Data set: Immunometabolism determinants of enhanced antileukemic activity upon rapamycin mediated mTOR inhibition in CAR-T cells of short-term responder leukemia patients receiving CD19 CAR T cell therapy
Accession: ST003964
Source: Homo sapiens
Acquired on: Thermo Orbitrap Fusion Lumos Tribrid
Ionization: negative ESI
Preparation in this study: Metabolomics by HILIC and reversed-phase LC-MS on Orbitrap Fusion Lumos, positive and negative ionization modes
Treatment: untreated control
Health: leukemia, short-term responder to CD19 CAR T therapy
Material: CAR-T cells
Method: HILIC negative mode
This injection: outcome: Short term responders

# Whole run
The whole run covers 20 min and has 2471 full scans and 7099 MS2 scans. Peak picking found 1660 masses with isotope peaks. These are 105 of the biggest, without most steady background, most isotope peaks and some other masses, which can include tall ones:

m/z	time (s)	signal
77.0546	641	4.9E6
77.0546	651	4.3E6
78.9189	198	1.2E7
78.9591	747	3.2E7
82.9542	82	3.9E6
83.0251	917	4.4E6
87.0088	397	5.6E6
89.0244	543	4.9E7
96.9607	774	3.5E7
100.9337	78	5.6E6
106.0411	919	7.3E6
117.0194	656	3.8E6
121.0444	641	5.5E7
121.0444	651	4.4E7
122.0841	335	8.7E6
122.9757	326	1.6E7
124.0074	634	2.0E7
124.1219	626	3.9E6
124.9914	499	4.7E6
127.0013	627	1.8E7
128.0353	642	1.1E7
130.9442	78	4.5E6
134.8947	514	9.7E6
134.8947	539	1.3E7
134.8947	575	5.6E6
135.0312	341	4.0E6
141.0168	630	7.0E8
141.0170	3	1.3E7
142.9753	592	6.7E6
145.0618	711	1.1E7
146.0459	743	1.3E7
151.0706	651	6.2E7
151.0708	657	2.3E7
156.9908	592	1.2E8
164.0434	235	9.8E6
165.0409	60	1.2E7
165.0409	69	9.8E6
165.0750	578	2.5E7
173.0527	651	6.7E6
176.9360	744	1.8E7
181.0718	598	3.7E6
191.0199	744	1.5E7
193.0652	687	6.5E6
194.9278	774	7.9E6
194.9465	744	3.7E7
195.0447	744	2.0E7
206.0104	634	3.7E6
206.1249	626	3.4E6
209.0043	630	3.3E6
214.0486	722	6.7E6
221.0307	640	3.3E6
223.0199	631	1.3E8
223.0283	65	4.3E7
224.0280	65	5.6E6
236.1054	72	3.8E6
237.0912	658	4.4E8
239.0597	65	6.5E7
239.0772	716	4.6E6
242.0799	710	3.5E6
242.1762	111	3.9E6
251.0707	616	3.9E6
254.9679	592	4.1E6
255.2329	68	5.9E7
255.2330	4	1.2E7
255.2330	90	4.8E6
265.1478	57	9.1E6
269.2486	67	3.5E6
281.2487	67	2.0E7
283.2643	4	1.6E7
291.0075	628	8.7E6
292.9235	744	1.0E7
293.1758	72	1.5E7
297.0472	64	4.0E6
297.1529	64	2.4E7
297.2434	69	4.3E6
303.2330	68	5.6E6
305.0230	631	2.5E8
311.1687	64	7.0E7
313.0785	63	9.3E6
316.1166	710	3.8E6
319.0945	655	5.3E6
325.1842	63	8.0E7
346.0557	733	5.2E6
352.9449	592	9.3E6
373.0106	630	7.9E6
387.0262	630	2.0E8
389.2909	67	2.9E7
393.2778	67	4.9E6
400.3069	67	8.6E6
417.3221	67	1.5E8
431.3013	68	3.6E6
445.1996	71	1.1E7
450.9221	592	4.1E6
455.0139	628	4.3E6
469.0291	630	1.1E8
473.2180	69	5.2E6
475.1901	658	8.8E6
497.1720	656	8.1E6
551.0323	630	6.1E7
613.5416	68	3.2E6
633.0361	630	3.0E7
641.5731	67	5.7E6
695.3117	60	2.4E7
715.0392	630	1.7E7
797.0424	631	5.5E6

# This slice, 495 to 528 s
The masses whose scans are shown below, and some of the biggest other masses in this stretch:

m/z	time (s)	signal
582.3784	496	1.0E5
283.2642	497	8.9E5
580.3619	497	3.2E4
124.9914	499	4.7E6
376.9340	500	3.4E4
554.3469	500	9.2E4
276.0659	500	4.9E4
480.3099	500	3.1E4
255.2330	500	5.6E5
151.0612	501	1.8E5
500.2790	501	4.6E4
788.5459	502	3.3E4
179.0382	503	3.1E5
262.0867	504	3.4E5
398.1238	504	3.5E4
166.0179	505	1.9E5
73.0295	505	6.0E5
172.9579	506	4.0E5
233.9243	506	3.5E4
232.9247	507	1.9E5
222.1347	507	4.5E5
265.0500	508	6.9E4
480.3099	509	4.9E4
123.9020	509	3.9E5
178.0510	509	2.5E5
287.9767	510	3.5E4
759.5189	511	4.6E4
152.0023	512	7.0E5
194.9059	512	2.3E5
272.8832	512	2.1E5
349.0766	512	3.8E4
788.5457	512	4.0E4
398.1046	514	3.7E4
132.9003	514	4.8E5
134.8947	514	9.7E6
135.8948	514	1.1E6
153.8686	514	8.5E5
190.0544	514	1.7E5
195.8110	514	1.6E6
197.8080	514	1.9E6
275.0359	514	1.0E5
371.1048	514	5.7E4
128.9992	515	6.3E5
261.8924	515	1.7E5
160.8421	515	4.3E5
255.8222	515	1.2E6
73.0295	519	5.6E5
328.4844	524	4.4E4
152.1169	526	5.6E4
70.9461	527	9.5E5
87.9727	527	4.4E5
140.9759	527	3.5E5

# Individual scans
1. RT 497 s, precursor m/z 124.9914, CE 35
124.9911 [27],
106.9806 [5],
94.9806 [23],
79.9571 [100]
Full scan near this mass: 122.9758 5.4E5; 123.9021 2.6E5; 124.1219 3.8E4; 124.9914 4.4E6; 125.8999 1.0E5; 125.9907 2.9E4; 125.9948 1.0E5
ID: [M-H]- of C2H6O4S, probably Isethionic acid, O=S(=O)(O)CCO. (p = 0.89).
Assigned peaks:
- 124.9911 C2H5O4S- (precursor)
- 106.9806 C2H3O3S- (H2O lost)
- 94.9806 CH3O3S- (CH2O lost)
Ranked candidates for C2H6O4S [M-H]-:
- Isethionic acid, O=S(=O)(O)CCO 89%
- other 11%

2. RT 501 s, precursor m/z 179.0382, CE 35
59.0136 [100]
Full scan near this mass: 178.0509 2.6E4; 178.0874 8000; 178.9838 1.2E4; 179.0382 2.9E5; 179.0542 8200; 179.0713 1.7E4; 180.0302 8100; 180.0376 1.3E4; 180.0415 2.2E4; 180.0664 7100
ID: Ion C6H11O4S-, likely [M-H]- of C6H12O4S; structure open. This scan alone may not settle the call. (p = 0.88).
Assigned peaks:
- 59.0136 C2H3O2-

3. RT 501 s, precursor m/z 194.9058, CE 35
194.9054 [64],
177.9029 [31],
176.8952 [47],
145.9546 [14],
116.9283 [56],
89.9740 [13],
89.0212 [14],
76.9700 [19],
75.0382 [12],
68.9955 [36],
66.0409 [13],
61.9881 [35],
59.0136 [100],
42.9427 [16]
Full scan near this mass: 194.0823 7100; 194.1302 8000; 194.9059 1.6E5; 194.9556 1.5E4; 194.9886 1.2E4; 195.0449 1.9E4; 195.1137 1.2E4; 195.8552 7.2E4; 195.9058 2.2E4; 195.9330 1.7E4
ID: Reads as iron adduct ion (FeC2H3O5S-). This scan alone may not settle the call. (p = 0.77)

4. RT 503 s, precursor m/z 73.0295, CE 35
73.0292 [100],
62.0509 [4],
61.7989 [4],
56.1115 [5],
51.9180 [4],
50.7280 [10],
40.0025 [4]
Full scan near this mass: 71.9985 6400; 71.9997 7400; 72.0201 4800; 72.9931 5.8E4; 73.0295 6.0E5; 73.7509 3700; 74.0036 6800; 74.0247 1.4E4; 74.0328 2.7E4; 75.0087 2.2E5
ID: Tentative composition C3H5O2-.

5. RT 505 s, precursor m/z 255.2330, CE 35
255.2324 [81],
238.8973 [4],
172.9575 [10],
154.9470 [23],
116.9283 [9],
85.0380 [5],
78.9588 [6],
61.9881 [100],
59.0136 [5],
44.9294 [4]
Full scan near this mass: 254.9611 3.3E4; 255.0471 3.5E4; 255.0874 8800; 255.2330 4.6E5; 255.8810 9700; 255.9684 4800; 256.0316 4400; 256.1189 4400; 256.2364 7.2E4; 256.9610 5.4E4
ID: Ion formula C16H31O2-; adduct and structure open. Some main peaks are unassigned, so the spectrum may be mixed.

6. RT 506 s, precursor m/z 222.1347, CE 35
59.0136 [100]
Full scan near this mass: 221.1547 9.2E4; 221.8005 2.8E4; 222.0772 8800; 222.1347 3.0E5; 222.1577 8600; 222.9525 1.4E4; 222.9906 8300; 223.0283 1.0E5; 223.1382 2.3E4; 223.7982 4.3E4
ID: Tentative composition C9H20NO5-. (p = 0.89).
Assigned peaks:
- 59.0136 C2H3O2-

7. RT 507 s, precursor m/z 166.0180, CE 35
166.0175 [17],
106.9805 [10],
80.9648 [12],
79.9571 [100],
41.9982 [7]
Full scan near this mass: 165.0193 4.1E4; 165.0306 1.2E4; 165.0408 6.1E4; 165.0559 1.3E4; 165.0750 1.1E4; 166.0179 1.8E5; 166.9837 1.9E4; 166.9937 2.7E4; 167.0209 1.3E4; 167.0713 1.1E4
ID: [M-H]- of C4H9NO4S; best candidate, uncertain: N-Acetyltaurine, CC(=O)NCCS(=O)(=O)O. (p = 0.70).
Assigned peaks:
- 166.0175 C4H8NO4S- (precursor)
- 106.9805 C2H3O3S- (C2H5NO lost)
- 80.9648 HO3S- (C4H7NO lost)
- 41.9982 CNO-
Ranked candidates for C4H9NO4S [M-H]-:
- N-Acetyltaurine, CC(=O)NCCS(=O)(=O)O 70%
- other 30%

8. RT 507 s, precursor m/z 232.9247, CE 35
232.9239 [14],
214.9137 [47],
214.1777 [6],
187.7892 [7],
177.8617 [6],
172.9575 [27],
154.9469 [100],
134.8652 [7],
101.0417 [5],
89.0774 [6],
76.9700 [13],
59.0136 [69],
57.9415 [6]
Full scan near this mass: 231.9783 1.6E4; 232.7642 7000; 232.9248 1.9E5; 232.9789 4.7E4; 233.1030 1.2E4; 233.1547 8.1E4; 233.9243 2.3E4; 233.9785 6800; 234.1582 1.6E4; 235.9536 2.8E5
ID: Likely inorganic or metal-containing ion. (p = 0.80)

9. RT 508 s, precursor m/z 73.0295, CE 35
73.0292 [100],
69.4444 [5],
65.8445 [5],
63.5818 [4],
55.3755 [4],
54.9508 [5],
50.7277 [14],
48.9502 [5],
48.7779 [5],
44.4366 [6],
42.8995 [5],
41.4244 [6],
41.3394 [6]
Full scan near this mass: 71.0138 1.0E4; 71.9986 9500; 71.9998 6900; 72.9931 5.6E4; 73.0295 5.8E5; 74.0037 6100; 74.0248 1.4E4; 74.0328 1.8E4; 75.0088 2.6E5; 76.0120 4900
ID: Ion formula C3H5O2-; adduct and structure open. This scan alone may not settle the call.

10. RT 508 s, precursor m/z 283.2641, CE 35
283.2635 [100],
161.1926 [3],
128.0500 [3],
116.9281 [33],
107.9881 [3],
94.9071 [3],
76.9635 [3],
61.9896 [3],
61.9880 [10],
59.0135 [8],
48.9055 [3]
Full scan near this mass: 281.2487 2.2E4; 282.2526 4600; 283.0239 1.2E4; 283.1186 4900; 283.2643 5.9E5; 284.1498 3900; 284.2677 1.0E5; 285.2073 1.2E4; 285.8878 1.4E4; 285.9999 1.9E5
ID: Tentative composition C18H35O2-.

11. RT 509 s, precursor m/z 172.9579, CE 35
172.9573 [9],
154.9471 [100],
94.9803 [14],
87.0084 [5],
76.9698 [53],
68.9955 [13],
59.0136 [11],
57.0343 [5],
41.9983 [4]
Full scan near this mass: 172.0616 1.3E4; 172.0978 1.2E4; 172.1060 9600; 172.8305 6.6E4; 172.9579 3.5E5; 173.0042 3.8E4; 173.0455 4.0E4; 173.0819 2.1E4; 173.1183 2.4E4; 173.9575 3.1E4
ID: Likely inorganic or metal-containing ion. (p = 0.80)

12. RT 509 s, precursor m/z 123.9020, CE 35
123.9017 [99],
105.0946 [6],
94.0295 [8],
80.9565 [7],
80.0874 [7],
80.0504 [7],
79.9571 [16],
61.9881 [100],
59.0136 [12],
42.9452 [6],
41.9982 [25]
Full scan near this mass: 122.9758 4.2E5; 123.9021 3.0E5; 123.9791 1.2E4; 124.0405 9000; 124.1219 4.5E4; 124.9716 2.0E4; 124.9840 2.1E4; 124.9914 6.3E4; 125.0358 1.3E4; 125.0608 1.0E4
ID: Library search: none. No formula scored well.

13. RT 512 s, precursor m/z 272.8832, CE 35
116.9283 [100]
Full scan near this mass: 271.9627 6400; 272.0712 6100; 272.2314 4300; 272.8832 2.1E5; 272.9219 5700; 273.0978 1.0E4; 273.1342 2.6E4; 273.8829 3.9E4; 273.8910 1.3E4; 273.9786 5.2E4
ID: Likely inorganic or metal-containing ion. This scan alone may not settle the call. (p = 0.78)

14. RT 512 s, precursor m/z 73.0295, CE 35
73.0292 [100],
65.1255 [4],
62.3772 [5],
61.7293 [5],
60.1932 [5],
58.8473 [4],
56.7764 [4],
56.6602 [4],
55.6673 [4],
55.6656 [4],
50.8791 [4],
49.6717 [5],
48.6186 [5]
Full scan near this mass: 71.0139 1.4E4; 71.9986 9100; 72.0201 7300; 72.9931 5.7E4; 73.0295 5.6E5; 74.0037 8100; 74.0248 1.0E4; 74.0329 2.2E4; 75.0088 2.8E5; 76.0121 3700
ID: Ion formula C3H5O2-; adduct and structure open. This scan alone may not settle the call.

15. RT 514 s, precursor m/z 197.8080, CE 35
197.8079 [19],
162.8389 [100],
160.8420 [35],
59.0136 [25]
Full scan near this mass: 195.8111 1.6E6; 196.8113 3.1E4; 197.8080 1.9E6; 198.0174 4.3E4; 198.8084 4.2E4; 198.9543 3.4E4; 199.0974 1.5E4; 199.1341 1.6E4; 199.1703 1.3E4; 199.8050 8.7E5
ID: Likely inorganic or metal-containing ion. (p = 0.80)

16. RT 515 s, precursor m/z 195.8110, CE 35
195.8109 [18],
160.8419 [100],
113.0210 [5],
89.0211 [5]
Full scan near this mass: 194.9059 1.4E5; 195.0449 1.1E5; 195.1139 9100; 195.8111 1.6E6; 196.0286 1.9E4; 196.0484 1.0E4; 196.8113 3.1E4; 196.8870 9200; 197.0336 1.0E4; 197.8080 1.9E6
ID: Likely inorganic or metal-containing ion. This scan alone may not settle the call. (p = 0.78)

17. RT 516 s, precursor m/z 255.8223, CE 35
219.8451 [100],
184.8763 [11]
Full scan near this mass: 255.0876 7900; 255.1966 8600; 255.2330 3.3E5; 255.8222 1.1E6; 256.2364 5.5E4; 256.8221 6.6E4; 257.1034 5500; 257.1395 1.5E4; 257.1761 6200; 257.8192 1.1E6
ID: Likely inorganic or metal-containing ion. (p = 0.80)

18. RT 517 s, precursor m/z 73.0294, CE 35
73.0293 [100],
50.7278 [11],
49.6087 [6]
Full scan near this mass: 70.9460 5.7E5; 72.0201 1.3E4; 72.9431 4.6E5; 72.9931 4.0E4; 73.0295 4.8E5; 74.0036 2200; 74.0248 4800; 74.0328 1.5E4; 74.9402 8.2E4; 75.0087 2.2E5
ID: Ion formula C3H5O2-; adduct and structure open. This scan alone may not settle the call. The spectrum may be mixed.

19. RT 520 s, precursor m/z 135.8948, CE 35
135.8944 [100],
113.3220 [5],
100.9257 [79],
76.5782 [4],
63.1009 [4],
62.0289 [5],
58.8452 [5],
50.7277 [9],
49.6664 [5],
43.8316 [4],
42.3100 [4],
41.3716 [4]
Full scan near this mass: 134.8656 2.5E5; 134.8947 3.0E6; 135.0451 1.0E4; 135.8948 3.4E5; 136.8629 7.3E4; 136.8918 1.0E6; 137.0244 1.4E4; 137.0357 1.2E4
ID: Likely inorganic or metal-containing ion. This scan alone may not settle the call. (p = 0.78)

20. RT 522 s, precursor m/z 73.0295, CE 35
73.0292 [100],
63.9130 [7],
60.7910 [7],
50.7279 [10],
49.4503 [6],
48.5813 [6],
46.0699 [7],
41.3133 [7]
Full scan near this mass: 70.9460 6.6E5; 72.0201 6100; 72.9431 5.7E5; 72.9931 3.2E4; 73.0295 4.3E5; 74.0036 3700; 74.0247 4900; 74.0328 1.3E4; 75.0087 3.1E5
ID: Ion formula C3H5O2-; adduct and structure open. This scan alone may not settle the call. The spectrum may be mixed.

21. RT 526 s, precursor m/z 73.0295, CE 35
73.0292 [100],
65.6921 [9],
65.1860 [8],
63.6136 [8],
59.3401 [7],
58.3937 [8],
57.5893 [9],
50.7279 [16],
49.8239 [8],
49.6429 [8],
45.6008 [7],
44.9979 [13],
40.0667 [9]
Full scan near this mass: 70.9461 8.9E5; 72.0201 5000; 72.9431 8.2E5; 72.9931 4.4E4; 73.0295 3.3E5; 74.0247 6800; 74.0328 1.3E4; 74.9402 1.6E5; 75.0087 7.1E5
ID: Ion formula C3H5O2-; adduct and structure open. This scan alone may not settle the call. The spectrum may be mixed.

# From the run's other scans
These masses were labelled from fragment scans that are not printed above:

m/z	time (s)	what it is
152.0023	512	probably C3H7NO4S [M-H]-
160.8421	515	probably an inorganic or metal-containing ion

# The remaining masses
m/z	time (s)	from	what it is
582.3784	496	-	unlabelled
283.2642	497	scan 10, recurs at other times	tentatively C18H35O2- (perhaps background, or a peak's tail)
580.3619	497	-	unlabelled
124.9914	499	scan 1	likely Isethionic acid, C2H6O4S [M-H]-
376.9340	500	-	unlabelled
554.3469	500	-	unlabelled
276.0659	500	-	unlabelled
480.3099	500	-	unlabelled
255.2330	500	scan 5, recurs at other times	probably C16H31O2- (the spectrum may be mixed) (perhaps background, or a peak's tail)
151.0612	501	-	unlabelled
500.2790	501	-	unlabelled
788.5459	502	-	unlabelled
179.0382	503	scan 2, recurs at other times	probably C6H12O4S [M-H]- (perhaps background, or a peak's tail)
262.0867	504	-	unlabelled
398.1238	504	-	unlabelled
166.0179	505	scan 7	tentatively N-Acetyltaurine, C4H9NO4S [M-H]-
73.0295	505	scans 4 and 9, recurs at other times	tentatively C3H5O2- (perhaps background, or a peak's tail)
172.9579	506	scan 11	probably an inorganic or metal-containing ion
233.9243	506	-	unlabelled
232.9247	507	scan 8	probably an inorganic or metal-containing ion
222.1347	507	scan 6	tentatively C9H20NO5-
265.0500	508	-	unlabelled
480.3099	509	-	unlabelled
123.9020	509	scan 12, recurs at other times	unlabelled (perhaps background, or a peak's tail)
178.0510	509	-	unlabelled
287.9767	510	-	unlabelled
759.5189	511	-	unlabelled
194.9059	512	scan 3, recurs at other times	probably an iron adduct ion (perhaps background, or a peak's tail)
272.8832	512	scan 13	probably an inorganic or metal-containing ion
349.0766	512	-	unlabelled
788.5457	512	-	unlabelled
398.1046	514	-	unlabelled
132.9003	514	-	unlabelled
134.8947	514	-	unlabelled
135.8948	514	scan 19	probably an inorganic or metal-containing ion
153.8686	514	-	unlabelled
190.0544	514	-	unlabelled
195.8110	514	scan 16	probably an inorganic or metal-containing ion
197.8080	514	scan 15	probably an inorganic or metal-containing ion
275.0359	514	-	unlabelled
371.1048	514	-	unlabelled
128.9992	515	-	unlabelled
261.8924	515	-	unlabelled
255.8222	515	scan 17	probably an inorganic or metal-containing ion
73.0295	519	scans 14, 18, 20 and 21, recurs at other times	probably C3H5O2- (perhaps background, or a peak's tail)
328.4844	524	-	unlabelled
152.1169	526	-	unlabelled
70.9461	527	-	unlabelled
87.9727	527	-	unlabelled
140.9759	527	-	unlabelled